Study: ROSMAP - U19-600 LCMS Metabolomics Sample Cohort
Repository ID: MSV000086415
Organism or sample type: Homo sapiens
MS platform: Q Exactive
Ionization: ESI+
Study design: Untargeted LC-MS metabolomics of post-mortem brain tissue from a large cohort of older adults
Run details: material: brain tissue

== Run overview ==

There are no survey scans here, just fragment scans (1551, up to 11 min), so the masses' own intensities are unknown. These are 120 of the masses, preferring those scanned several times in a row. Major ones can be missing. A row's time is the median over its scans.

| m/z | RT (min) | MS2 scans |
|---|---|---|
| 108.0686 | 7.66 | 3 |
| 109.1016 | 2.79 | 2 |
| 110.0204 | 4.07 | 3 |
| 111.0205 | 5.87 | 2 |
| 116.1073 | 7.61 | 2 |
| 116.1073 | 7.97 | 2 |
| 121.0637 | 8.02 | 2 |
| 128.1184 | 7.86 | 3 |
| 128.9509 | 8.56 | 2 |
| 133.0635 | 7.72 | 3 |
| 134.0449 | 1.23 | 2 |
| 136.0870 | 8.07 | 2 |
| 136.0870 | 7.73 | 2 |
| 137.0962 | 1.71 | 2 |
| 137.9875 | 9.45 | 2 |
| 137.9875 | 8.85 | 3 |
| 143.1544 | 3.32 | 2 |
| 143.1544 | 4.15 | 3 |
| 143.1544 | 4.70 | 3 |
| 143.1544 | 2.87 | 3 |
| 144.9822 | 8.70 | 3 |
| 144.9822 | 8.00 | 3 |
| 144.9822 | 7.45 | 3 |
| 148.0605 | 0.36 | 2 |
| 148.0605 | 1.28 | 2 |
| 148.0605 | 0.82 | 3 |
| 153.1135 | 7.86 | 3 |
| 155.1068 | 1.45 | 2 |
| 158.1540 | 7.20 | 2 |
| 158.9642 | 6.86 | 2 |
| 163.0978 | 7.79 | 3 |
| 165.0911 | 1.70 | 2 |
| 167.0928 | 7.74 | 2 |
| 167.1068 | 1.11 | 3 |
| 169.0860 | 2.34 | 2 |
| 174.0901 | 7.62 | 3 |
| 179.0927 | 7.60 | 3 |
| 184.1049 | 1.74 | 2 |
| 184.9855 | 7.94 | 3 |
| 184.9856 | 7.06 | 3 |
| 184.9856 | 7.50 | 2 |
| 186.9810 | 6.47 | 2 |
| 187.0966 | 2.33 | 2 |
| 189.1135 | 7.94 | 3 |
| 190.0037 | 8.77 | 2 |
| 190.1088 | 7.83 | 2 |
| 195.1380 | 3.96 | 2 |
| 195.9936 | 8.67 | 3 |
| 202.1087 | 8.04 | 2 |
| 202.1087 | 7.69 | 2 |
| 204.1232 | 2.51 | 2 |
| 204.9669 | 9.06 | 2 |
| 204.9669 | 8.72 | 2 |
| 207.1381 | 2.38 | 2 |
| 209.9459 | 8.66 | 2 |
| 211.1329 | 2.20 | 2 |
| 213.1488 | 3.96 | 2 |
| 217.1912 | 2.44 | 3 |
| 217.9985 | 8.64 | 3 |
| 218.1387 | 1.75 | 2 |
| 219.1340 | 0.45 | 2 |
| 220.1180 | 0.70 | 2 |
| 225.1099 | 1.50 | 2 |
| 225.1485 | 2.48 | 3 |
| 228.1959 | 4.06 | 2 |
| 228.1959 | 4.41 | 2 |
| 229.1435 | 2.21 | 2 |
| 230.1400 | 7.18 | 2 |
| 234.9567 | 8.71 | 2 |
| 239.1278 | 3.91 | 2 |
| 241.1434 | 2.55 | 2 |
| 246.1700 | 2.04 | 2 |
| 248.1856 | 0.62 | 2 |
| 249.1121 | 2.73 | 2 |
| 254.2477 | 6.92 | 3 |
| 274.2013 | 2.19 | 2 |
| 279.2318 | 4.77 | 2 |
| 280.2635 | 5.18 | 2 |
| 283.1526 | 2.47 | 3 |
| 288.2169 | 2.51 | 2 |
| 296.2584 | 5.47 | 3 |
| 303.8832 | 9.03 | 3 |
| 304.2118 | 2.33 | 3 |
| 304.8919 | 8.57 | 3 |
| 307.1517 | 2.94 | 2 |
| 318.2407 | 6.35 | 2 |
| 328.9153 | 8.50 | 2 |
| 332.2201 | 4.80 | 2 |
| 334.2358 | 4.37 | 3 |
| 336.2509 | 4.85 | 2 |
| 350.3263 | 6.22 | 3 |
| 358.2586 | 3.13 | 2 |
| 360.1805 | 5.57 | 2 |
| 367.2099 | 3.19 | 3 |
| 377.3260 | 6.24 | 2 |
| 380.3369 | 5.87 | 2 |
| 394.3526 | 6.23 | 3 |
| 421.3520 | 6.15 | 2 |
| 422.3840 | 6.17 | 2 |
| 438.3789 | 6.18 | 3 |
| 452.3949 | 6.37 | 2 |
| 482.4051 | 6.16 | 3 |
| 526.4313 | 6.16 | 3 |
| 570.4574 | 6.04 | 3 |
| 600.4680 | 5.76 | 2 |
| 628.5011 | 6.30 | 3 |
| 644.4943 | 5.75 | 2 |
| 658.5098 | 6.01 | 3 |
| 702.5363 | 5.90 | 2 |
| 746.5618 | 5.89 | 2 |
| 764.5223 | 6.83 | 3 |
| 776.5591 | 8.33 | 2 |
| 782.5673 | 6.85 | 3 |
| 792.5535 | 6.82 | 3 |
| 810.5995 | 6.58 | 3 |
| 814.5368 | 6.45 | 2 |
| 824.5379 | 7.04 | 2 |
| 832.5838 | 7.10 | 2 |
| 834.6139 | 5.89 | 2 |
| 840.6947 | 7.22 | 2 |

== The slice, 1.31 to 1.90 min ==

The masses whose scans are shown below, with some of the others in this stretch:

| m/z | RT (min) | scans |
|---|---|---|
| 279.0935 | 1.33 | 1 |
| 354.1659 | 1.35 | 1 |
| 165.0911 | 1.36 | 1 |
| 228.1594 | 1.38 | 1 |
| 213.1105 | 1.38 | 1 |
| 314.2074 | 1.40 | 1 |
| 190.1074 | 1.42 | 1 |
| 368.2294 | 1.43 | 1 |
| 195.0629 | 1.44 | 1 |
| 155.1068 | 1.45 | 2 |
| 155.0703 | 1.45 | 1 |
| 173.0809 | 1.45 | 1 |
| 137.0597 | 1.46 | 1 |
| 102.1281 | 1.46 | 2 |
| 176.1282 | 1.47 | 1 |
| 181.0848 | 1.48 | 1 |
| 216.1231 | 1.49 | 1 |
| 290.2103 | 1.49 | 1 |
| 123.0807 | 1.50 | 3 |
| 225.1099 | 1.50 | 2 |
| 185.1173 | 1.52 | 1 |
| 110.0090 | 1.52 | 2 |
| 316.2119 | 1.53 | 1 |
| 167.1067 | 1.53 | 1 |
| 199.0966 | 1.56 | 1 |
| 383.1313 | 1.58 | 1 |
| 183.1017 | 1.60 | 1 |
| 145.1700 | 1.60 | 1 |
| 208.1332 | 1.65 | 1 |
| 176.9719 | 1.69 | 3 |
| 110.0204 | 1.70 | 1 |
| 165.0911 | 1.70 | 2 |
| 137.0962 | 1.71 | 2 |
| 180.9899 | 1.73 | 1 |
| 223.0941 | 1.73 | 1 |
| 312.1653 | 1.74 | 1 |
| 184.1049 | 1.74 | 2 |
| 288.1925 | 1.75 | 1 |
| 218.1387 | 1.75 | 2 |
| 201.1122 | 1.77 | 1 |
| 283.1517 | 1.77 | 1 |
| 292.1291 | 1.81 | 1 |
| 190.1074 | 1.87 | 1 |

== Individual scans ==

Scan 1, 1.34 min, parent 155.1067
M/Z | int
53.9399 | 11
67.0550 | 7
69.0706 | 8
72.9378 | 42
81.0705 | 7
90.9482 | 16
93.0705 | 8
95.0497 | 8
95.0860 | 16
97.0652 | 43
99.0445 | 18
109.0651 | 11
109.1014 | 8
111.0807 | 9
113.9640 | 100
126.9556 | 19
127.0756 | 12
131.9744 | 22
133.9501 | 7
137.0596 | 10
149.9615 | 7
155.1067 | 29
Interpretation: Likely formula C9H14O2 ([M+H]+, ion C9H15O2+). Some main peaks are unassigned, so the spectrum may be mixed.

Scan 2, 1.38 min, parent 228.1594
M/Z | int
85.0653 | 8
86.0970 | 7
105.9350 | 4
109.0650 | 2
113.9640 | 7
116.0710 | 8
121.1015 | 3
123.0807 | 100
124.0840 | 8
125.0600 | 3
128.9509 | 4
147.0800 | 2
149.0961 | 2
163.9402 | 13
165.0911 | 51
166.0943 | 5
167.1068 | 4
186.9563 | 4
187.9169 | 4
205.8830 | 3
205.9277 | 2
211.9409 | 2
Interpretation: Likely formula C12H18O3 ([M+NH4]+, ion C12H22NO3+).
Annotated peaks: m/z 167.1068 C10H15O2+; m/z 165.0911 C10H13O2+; m/z 123.0807 C8H11O+; m/z 85.0653 C5H9O+

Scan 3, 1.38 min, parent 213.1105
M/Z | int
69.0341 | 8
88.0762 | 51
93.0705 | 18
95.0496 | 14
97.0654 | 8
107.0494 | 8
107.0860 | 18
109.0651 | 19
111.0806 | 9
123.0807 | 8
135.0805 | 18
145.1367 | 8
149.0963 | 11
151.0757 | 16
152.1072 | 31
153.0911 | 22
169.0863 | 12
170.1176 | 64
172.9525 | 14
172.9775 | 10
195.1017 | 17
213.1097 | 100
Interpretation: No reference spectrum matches. No formula scored well. By mass alone: 169.0863 C9H13O3+, 151.0757 C9H11O2+, 149.0963 C10H13O+, 135.0805 C9H11O+, 123.0807 C8H11O+, 111.0806 C7H11O+, 109.0651 C7H9O+, 107.0494 C7H7O+, 88.0762 C4H10NO+.

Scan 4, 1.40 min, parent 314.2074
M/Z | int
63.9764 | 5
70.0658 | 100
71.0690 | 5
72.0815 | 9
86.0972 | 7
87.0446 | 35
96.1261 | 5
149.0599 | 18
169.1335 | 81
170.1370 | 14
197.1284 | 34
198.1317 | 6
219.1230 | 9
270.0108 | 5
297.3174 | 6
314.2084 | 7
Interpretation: Likely Pro-Val-Val, CC(C)C(NC(=O)C(NC(=O)C1CCCN1)C(C)C)C(=O)O or a close isomer (C15H27N3O4, [M+H]+). Likely class: Polypeptides.
Annotated peaks: m/z 314.2084 precursor; m/z 197.1284 C10H17N2O2+; m/z 169.1335 C9H17N2O+; m/z 149.0599 C9H9O2+; m/z 87.0446 C4H7O2+; m/z 86.0972 C5H12N+; m/z 72.0815 C4H10N+; m/z 70.0658 C4H8N+

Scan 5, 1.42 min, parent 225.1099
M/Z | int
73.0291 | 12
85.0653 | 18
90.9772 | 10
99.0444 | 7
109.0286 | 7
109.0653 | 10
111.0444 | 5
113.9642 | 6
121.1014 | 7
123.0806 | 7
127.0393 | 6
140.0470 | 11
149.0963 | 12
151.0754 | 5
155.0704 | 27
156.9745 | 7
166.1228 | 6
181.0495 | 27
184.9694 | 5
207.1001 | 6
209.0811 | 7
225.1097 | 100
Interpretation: Likely formula C10H18O4 ([M+Na]+, ion C10H18NaO4+). A better scan would help confirm this.
Annotated peaks: m/z 225.1097 precursor; m/z 207.1001 C10H16NaO3+; m/z 155.0704 C8H11O3+; m/z 151.0754 C9H11O2+; m/z 149.0963 C10H13O+; m/z 127.0393 C6H7O3+; m/z 123.0806 C8H11O+; m/z 121.1014 C9H13+; m/z 111.0444 C6H7O2+; m/z 109.0653 C7H9O+; m/z 109.0286 C6H5O2+; m/z 99.0444 C5H7O2+; m/z 85.0653 C5H9O+; m/z 73.0291 C3H5O2+

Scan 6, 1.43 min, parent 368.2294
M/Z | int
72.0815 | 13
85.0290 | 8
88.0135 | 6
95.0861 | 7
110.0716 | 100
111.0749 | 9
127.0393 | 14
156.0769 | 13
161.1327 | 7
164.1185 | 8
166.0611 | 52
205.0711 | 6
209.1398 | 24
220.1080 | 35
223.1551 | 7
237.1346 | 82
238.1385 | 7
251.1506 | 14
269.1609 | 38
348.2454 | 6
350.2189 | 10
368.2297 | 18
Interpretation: [M+H]+ of C17H29N5O4; a weak lead is CC(C)CC(NC(=O)C(Cc1cnc[nH]1)NC(=O)C(N)C(C)C)C(=O)O or something close to it.
Annotated peaks: m/z 368.2297 precursor; m/z 350.2189 C17H28N5O3+; m/z 269.1609 C12H21N4O3+; m/z 251.1506 C12H19N4O2+; m/z 237.1346 C11H17N4O2+; m/z 223.1551 C11H19N4O+; m/z 220.1080 C11H14N3O2+; m/z 209.1398 C10H17N4O+; m/z 166.0611 C7H8N3O2+; m/z 164.1185 C9H14N3+; m/z 161.1327 C12H17+; m/z 156.0769 C6H10N3O2+; m/z 127.0393 C6H7O3+; m/z 110.0716 C5H8N3+; m/z 95.0861 C7H11+; m/z 85.0290 C4H5O2+; m/z 72.0815 C4H10N+
Chance of each structure for C17H29N5O4 [M+H]+: CCC(C)C(NC(=O)C(Cc1cnc[nH]1)NC(=O)C(N)C(C)C)C(=O)O, p=0.12; CC(C)CC(NC(=O)C(Cc1cnc[nH]1)NC(=O)C(N)C(C)C)C(=O)O, p=0.12; none of these, p=0.76

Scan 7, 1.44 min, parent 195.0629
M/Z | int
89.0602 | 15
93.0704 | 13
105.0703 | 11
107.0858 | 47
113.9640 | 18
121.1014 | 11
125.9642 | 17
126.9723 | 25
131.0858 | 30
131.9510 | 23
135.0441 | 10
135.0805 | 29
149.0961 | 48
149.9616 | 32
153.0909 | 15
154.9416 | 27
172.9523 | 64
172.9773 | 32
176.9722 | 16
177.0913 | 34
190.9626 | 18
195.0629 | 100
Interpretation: Ion formula C8H12NaO4+; adduct and structure open. This ion alone may not settle the call. Some main peaks are unassigned, so the spectrum may be mixed.

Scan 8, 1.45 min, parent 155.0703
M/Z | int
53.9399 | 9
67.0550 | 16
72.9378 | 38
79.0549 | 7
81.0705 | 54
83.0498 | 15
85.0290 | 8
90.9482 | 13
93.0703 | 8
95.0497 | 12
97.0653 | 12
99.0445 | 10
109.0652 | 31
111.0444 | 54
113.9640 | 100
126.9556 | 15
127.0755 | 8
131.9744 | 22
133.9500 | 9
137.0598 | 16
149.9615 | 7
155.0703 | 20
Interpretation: Ion formula C8H11O3+; adduct and structure open.
Annotated peaks: m/z 155.0703 precursor; m/z 137.0598 C8H9O2+; m/z 127.0755 C7H11O2+; m/z 111.0444 C6H7O2+; m/z 109.0652 C7H9O+; m/z 99.0445 C5H7O2+; m/z 97.0653 C6H9O+; m/z 95.0497 C6H7O+; m/z 93.0703 C7H9+; m/z 85.0290 C4H5O2+; m/z 83.0498 C5H7O+; m/z 81.0705 C6H9+; m/z 79.0549 C6H7+; m/z 67.0550 C5H7+

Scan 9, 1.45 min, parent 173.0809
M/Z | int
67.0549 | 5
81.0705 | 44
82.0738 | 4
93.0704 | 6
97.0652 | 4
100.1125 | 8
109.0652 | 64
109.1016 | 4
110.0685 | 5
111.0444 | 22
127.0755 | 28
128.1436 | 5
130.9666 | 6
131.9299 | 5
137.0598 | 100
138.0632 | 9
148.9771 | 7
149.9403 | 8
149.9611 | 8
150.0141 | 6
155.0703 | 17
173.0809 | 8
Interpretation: Likely formula C8H12O4 ([M+H]+, ion C8H13O4+).
Annotated peaks: m/z 173.0809 precursor; m/z 155.0703 C8H11O3+; m/z 137.0598 C8H9O2+; m/z 127.0755 C7H11O2+; m/z 111.0444 C6H7O2+; m/z 109.0652 C7H9O+; m/z 93.0704 C7H9+; m/z 81.0705 C6H9+; m/z 67.0549 C5H7+

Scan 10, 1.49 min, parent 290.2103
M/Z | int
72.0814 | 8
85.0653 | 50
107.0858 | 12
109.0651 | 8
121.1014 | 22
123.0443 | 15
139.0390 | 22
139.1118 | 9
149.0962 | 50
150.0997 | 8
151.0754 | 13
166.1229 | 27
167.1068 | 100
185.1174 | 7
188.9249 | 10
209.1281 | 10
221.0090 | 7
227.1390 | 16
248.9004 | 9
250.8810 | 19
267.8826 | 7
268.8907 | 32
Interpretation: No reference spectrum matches. No formula scored well. By mass alone: 166.1229 C10H16NO+, 149.0962 C10H13O+, 139.1118 C9H15O+, 123.0443 C7H7O2+, 121.1014 C9H13+, 109.0651 C7H9O+, 107.0858 C8H11+, 85.0653 C5H9O+.

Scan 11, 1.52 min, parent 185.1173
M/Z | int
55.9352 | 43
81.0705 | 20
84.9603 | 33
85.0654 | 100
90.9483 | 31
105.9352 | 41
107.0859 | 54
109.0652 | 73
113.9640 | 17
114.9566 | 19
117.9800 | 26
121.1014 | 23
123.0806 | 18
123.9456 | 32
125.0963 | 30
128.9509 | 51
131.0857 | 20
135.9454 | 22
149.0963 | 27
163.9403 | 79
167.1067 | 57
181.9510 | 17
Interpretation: Likely formula C10H16O3 ([M+H]+, ion C10H17O3+).
Annotated peaks: m/z 167.1067 C10H15O2+; m/z 149.0963 C10H13O+; m/z 131.0857 C10H11+; m/z 125.0963 C8H13O+; m/z 123.0806 C8H11O+; m/z 121.1014 C9H13+; m/z 109.0652 C7H9O+; m/z 107.0859 C8H11+; m/z 85.0654 C5H9O+; m/z 81.0705 C6H9+

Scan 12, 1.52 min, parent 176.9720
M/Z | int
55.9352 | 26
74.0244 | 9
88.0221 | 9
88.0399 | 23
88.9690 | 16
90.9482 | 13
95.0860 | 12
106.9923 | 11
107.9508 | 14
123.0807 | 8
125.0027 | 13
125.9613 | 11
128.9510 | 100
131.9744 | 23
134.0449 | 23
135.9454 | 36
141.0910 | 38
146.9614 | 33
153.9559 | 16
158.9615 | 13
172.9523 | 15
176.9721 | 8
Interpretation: Likely iron adduct ion: FeC3H7NO4+.

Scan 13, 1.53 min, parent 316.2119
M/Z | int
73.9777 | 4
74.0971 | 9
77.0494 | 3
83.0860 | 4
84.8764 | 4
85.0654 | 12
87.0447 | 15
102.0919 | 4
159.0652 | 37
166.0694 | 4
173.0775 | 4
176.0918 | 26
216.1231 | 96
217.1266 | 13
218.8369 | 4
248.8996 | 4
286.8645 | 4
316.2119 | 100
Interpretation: Likely formula C16H29NO5 ([M+H]+, ion C16H30NO5+).
Annotated peaks: m/z 316.2119 precursor; m/z 216.1231 C10H18NO4+; m/z 176.0918 C7H14NO4+; m/z 159.0652 C7H11O4+; m/z 102.0919 C5H12NO+; m/z 87.0447 C4H7O2+; m/z 85.0654 C5H9O+; m/z 83.0860 C6H11+; m/z 74.0971 C4H12N+
Chance of each structure for C16H29NO5 [M+H]+: COC(=O)CCC(=O)OCCN1C(C)(C)CC(O)CC1(C)C, p=0.21; CC1(C)CC(O)CC(C)(C)N1CCOC(=O)CCCC(=O)O (in silico), p=0.06; C=C(CC(=O)OC)OOCCN1C(C)(C)CC(O)CC1(C)C, p=0.05; COC(=O)CCC(=O)OCCN1C(C)(C)CCC(O)C1(C)C, p=0.04; none of these, p=0.64

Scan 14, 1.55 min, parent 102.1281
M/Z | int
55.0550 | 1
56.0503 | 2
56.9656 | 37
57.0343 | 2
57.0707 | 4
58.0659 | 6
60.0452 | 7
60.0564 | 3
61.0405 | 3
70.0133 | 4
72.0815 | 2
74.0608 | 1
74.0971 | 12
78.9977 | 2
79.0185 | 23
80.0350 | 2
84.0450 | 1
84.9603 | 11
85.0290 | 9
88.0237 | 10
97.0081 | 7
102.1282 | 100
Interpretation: Ion formula probably C6H16N+.

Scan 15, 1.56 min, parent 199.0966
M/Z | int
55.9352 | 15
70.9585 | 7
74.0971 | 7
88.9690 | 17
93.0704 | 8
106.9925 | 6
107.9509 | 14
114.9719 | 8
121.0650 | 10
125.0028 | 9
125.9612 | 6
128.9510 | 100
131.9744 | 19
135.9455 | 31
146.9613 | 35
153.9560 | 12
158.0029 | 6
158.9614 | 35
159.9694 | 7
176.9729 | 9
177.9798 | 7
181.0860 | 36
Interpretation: Ion formula C10H15O4+; adduct and structure open. A better scan would help confirm this. Some main peaks are unassigned, so the spectrum may be mixed.

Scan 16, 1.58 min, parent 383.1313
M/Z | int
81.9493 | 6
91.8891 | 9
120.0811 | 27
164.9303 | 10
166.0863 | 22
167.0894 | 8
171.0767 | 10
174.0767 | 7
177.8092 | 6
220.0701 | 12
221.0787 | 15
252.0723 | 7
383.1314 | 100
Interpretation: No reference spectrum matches. Formula candidates: C14H19N6O7+, score 0.48. Neutral losses: C6H10O5 to 221.0787. By mass alone: 174.0767 C7H12NO4+, 171.0767 C7H11N2O3+, 120.0811 C8H10N+.

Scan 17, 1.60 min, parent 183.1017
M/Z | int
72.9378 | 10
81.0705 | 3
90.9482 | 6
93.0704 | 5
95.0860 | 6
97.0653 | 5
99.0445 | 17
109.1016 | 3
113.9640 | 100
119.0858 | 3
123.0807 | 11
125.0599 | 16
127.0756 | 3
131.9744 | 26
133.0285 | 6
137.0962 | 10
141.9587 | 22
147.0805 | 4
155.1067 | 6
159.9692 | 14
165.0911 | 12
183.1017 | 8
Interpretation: Ion formula C10H15O3+; adduct and structure open. May be an in-source fragment. Some main peaks are unassigned, so the spectrum may be mixed.

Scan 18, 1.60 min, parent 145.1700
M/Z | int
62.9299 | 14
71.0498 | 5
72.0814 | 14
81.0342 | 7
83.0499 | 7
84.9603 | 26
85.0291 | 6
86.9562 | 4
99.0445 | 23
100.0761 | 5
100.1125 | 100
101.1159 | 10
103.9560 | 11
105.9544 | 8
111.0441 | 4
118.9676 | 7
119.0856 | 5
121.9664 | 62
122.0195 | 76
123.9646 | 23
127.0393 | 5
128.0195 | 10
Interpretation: Likely formula C8H20N2 ([M+H]+, ion C8H21N2+). Some main peaks are unassigned, so the spectrum may be mixed.

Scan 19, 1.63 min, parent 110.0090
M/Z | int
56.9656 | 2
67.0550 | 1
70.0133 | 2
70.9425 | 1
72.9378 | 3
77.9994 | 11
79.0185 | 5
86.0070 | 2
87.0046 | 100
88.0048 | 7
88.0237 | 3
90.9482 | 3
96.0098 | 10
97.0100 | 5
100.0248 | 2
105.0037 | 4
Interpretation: Likely magnesium adduct ion: MgC3H4NO2+.

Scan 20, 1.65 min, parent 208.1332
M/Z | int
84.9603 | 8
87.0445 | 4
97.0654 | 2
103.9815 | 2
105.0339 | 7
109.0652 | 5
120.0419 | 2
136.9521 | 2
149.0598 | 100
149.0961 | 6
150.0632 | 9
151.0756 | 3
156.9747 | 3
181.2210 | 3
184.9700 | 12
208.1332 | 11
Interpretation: [M]+ of C12H18NO2, probably Benzoylcholine, C[N+](C)(C)CCOC(=O)c1ccccc1. Likely class: Benzene and substituted derivatives.
Annotated peaks: m/z 208.1332 precursor; m/z 149.0961 C10H13O+; m/z 149.0598 C9H9O2+ (piece *CCOC(=O)c1ccccc1); m/z 109.0652 C7H9O+; m/z 105.0339 C7H5O+ benzoyl; m/z 87.0445 C4H7O2+
Chance of each structure for C12H18NO2 [M]+: Benzoylcholine, C[N+](C)(C)CCOC(=O)c1ccccc1, p=0.82; none of these, p=0.18

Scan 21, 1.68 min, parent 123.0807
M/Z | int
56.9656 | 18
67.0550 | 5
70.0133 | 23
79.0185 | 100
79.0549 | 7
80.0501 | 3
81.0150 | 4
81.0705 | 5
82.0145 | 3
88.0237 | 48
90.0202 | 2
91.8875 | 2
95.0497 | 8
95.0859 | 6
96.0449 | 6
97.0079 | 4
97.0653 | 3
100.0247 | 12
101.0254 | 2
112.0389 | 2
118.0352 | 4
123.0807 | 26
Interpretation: Likely formula C8H10O ([M+H]+, ion C8H11O+).

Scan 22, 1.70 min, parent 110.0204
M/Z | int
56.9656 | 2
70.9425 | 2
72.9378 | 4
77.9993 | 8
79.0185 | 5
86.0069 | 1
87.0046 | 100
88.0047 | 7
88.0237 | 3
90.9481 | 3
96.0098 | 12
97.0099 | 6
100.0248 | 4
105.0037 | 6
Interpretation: Likely inorganic or metal-containing ion. A better scan would help confirm this.

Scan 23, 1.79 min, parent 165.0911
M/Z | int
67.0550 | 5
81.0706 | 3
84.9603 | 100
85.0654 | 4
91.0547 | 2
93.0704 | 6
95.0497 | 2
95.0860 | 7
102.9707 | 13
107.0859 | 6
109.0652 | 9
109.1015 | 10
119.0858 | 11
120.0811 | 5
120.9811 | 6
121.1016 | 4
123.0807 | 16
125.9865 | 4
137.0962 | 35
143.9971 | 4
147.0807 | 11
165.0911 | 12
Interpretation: Ion formula C10H13O2+; adduct and structure open. May be an in-source fragment. Some main peaks are unassigned, so the spectrum may be mixed.

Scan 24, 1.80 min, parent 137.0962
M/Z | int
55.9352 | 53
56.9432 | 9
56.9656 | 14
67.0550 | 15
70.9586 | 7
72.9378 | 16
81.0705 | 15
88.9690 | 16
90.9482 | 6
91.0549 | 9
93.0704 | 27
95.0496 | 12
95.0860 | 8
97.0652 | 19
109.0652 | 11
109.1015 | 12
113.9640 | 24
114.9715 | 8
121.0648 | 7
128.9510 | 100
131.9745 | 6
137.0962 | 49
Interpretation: Ion formula C9H13O+; adduct and structure open. May be an in-source fragment. Some main peaks are unassigned, so the spectrum may be mixed.

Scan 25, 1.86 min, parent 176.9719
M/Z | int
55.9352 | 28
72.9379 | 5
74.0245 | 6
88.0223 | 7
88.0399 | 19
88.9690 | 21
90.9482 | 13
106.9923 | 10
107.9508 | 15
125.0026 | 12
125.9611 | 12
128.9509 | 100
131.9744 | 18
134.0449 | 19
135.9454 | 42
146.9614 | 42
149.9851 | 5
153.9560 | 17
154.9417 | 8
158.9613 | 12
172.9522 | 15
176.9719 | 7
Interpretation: Likely inorganic or metal-containing ion.

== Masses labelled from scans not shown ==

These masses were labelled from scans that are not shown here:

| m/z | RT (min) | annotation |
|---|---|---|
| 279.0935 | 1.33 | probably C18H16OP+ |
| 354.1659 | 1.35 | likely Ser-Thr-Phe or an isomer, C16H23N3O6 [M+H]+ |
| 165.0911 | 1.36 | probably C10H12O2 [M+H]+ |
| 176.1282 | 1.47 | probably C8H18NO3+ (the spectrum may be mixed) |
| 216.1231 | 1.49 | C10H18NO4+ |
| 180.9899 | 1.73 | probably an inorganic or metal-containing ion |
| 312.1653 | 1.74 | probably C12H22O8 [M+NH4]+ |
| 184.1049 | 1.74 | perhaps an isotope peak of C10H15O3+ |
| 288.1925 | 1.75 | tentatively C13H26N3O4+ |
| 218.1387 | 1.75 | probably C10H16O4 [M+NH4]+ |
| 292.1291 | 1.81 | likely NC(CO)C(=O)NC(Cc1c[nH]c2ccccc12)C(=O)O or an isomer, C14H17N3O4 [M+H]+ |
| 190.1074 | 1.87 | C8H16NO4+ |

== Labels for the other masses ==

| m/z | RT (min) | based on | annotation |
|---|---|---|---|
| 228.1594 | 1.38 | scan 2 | probably C12H18O3 [M+NH4]+ |
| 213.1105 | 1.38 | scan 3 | unknown |
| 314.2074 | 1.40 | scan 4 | likely Pro-Val-Val or an isomer, C15H27N3O4 [M+H]+ |
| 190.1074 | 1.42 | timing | probably [M+NH4]+ of the molecule that gives 173.0809 (C8H12O4) |
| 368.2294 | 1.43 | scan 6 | tentatively CC(C)CC(NC(=O)C(Cc1cnc[nH]1)NC(=O)C(N)C(C)C)C(=O)O or an isomer, C17H29N5O4 [M+H]+ |
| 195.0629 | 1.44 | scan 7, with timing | probably [M+Na]+ of the molecule that gives 173.0809 (C8H12O4) |
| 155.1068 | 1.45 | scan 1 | probably C9H14O2 [M+H]+ (the spectrum may be mixed) |
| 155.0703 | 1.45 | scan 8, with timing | probably [M+H-H2O]+ of the molecule that gives 173.0809 (C8H12O4) |
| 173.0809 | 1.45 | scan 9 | probably C8H12O4 [M+H]+ |
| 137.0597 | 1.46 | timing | probably [M+H-2H2O]+ of the molecule that gives 173.0809 (C8H12O4) |
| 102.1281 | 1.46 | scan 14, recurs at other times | tentatively C6H16N+ (perhaps background, or a peak's tail) |
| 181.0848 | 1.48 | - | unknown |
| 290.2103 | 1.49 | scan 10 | unknown |
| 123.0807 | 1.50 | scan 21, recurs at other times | probably C8H10O [M+H]+ (perhaps background, or a peak's tail) |
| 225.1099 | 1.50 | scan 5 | probably C10H18O4 [M+Na]+ |
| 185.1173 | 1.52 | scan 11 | probably C10H16O3 [M+H]+ |
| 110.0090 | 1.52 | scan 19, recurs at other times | probably a magnesium adduct ion (perhaps background, or a peak's tail) |
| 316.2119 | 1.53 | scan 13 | probably C16H29NO5 [M+H]+ |
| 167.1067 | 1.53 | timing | probably [M+H-H2O]+ of the molecule that gives 185.1173 (C10H16O3) |
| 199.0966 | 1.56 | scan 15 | probably C10H15O4+ (the spectrum may be mixed) |
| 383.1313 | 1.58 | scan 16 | unknown |
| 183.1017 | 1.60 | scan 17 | probably C10H15O3+ (the spectrum may be mixed) |
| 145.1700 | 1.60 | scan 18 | probably C8H20N2 [M+H]+ (the spectrum may be mixed) |
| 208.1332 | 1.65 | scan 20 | likely Benzoylcholine, C12H18NO2 [M]+ |
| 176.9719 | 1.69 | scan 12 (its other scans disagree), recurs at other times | probably an iron adduct ion (perhaps background, or a peak's tail) |
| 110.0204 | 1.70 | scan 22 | probably an inorganic or metal-containing ion |
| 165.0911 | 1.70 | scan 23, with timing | probably [M+H-2H2O]+ of the molecule that gives 218.1387 (C10H16O4) |
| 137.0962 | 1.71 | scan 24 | probably C9H13O+ (the spectrum may be mixed) |
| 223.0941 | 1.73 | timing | probably [M+Na]+ of the molecule that gives 218.1387 (C10H16O4) |
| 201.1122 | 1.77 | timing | probably [M+H]+ of the molecule that gives 218.1387 (C10H16O4) |
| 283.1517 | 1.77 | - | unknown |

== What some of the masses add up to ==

- At 1.45 min, 5 masses probably come from one molecule, C8H12O4: 173.0809 [M+H]+, 195.0629 [M+Na]+, 190.1074 [M+NH4]+, 155.0703 [M+H-H2O]+ and 137.0597 [M+H-2H2O]+.
- At 1.52 min, 2 masses probably come from one molecule, C10H16O3: 185.1173 [M+H]+ and 167.1067 [M+H-H2O]+.
- At 1.75 min, 4 masses probably come from one molecule, C10H16O4: 218.1387 [M+NH4]+, 201.1122 [M+H]+, 223.0941 [M+Na]+ and 165.0911 [M+H-2H2O]+.